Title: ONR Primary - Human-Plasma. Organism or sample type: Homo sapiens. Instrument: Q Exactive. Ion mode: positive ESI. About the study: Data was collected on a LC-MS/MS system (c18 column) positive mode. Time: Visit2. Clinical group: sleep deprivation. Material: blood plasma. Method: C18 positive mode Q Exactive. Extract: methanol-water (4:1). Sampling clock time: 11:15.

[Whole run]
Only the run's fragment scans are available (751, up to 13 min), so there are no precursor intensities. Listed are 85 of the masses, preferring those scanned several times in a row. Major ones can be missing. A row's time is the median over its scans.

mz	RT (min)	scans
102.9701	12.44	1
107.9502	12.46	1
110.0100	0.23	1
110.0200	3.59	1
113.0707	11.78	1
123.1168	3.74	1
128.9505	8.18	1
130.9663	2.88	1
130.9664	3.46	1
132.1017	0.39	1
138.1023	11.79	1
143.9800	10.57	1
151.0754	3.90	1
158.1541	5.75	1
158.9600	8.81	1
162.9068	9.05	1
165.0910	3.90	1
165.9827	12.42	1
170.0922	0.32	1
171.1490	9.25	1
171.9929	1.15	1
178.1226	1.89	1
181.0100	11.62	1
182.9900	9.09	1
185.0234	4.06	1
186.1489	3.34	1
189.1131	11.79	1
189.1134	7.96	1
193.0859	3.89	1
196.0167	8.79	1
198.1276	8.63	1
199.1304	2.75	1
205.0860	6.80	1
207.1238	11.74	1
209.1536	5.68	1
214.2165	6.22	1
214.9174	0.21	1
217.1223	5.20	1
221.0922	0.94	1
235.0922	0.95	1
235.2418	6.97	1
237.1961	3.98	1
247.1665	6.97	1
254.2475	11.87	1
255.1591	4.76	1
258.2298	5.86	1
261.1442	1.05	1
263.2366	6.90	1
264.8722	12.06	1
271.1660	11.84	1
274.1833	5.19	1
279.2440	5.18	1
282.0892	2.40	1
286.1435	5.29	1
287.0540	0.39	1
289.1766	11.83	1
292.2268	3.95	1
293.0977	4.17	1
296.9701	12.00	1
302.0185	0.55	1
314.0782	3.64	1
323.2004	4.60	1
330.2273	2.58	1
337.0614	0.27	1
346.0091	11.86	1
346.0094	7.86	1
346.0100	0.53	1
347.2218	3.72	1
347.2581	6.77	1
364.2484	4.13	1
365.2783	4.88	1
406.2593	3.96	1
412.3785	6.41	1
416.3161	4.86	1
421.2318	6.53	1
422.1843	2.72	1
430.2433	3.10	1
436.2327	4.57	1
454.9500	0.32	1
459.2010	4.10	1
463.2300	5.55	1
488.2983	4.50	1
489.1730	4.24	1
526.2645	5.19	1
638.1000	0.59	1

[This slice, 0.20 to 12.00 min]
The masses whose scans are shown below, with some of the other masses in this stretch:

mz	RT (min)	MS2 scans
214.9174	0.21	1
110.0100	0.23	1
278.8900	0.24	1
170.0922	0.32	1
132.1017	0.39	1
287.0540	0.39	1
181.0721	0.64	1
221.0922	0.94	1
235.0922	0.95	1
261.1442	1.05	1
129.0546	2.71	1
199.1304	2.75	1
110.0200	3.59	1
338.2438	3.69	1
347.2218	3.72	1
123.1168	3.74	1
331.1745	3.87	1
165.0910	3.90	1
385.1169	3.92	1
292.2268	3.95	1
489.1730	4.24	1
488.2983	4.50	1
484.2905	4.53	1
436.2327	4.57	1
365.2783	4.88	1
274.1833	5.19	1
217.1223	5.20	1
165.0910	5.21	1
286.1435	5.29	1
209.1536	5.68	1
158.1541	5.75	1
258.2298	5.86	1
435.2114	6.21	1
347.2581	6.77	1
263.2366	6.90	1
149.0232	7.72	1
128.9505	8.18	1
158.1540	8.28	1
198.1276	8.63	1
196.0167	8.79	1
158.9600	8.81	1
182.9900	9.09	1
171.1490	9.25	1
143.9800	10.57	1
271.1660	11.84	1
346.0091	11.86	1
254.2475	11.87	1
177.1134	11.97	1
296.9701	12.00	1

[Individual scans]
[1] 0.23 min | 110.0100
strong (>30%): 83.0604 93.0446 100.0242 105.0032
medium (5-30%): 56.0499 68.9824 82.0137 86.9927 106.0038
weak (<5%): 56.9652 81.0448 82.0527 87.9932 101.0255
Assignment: No formula scored well. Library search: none.

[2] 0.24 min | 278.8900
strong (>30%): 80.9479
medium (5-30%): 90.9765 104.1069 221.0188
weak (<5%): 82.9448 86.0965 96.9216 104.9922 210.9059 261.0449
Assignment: Reads as inorganic or metal-containing ion.

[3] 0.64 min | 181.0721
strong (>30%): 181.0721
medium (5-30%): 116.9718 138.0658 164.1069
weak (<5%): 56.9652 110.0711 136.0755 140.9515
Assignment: Tentatively Theobromine, Cn1cnc2c1c(=O)[nH]c(=O)n2C (C7H8N4O2, [M+H]+).

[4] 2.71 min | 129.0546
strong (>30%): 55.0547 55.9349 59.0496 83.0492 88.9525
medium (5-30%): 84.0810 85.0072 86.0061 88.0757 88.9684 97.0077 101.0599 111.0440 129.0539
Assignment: Neutral losses: H2O to 111.0440, CO to 101.0599, CH2O2 to 83.0492, C2H2O3 to 55.0547. By mass alone: 111.0440 C6H7O2+, 101.0599 C5H9O2+, 83.0492 C5H7O+, 59.0496 C3H7O+. No formula scored well. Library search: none.

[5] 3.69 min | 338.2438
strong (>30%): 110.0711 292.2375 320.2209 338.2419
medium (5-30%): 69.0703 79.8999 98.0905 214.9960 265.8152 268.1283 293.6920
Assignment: [M+H]+ of C18H31N3O3; a weak lead is 2-(dodecanoylamino)-3-(1H-imidazol-5-yl)propanoic acid, CCCCCCCCCCCC(=O)NC(Cc1cnc[nH]1)C(=O)O or something close to it. This scan alone may not settle the call.
Peak assignments:
- 338.2419: C18H32N3O3+ precursor
- 292.2375: C17H30N3O+ (CH2O2 lost)
- 110.0711: C5H8N3+
- 69.0703: C5H9+

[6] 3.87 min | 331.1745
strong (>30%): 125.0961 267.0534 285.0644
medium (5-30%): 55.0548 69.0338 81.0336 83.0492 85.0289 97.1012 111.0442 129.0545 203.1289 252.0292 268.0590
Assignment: Ion formula probably C16H27O7+. This scan alone may not settle the call. Some main peaks are unassigned, so the spectrum may be mixed.

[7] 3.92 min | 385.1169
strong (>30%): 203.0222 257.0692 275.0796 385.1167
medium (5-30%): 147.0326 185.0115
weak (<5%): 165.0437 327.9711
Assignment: Reads as metal adduct ion.

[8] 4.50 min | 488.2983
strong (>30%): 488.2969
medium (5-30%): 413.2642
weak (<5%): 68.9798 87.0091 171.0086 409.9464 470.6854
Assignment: Ion formula probably C26H43NNaO6+.

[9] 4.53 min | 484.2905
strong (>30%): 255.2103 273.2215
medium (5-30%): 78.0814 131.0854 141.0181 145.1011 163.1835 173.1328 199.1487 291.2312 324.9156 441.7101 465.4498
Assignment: Likely Androsterone glucuronide, CC12CCC3C(CCC4CC(OC5OC(C(=O)O)C(O)C(O)C5O)CCC43C)C1CCC2=O or a close isomer (C25H38O8, [M+NH4]+).
Peak assignments:
- 291.2312: C19H31O2+
- 273.2215: C19H29O+
- 255.2103: C19H27+
- 199.1487: C15H19+
- 173.1328: C13H17+
- 145.1011: C11H13+
- 141.0181: C6H5O4+
- 131.0854: C10H11+

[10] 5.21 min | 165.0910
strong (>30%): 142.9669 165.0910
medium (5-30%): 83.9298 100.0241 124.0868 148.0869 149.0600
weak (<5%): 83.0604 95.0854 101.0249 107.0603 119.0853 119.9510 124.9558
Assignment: Ion formula probably C10H13O2+.

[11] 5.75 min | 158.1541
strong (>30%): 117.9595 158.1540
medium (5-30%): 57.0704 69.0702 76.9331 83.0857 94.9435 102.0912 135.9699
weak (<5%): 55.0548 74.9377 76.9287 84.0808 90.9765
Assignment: Ion C9H20NO+, likely [M+H]+ of C9H19NO; structure open.

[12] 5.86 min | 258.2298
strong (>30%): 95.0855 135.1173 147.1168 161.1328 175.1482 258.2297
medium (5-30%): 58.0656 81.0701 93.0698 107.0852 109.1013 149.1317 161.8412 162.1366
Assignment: Ion formula probably C19H29+. What was isolated is the M+1 isotope of that ion.

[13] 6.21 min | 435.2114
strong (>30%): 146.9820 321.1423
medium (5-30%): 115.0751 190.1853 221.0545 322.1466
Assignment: Ion C18H37NaO8P+, likely [M+Na]+ of C18H37O8P; structure open.

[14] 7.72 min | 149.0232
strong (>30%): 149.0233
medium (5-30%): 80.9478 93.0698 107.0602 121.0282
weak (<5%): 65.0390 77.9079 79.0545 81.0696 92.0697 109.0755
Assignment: The ion is C8H5O3+.

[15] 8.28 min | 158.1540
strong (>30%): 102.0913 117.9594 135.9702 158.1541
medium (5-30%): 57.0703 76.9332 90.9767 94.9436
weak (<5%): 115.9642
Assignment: Ion C9H20NO+, likely [M+H]+ of C9H19NO; structure open.

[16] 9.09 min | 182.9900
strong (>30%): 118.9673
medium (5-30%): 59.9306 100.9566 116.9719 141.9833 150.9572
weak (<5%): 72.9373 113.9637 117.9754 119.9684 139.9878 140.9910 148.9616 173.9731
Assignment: Reads as inorganic or metal-containing ion.

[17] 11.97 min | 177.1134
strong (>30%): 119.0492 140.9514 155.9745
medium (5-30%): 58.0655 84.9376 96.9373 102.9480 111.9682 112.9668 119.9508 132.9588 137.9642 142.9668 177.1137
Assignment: Ion formula probably C9H13N4+. This scan alone may not settle the call. Some main peaks are unassigned, so the spectrum may be mixed.

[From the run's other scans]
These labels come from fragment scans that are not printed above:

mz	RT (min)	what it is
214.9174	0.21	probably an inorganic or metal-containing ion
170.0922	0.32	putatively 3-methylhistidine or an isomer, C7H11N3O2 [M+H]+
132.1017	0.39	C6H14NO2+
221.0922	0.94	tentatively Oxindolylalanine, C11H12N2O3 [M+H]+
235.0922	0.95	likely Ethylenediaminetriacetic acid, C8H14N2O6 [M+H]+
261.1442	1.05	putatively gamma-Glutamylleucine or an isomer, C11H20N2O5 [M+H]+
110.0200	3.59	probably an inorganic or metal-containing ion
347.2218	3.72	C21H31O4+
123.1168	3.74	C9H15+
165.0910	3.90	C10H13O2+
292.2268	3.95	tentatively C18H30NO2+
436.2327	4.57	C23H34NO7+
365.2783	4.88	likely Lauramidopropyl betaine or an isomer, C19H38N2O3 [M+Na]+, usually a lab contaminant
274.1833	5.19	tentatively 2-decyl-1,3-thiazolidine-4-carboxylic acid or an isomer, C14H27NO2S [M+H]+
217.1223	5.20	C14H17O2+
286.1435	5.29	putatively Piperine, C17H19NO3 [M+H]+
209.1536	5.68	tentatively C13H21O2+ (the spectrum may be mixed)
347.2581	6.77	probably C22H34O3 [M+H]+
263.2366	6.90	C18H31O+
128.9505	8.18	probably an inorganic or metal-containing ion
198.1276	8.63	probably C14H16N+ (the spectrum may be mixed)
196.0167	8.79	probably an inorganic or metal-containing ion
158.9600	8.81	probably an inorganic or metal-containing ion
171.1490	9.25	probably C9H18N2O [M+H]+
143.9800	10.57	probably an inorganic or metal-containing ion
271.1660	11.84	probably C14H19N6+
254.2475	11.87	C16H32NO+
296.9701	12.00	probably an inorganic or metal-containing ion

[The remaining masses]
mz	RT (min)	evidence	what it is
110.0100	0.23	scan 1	unlabelled
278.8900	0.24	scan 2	probably an inorganic or metal-containing ion
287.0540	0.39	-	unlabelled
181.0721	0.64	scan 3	tentatively Theobromine, C7H8N4O2 [M+H]+
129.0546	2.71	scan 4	unlabelled
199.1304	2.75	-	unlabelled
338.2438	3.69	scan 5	tentatively 2-(dodecanoylamino)-3-(1H-imidazol-5-yl)propanoic acid or an isomer, C18H31N3O3 [M+H]+
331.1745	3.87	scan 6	tentatively C16H27O7+ (the spectrum may be mixed)
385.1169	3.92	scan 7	probably a metal adduct ion
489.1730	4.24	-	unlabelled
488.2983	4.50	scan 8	tentatively C26H43NNaO6+
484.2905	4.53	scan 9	likely Androsterone glucuronide or an isomer, C25H38O8 [M+NH4]+
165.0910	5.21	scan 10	tentatively C10H13O2+
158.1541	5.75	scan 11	probably C9H19NO [M+H]+
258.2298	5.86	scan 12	perhaps an isotope peak of C19H29+
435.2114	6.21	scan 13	probably C18H37O8P [M+Na]+
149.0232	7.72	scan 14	probably C8H5O3+
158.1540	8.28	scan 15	probably C9H19NO [M+H]+
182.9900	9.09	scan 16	probably an inorganic or metal-containing ion
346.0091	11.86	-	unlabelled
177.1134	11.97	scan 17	tentatively C9H13N4+ (the spectrum may be mixed)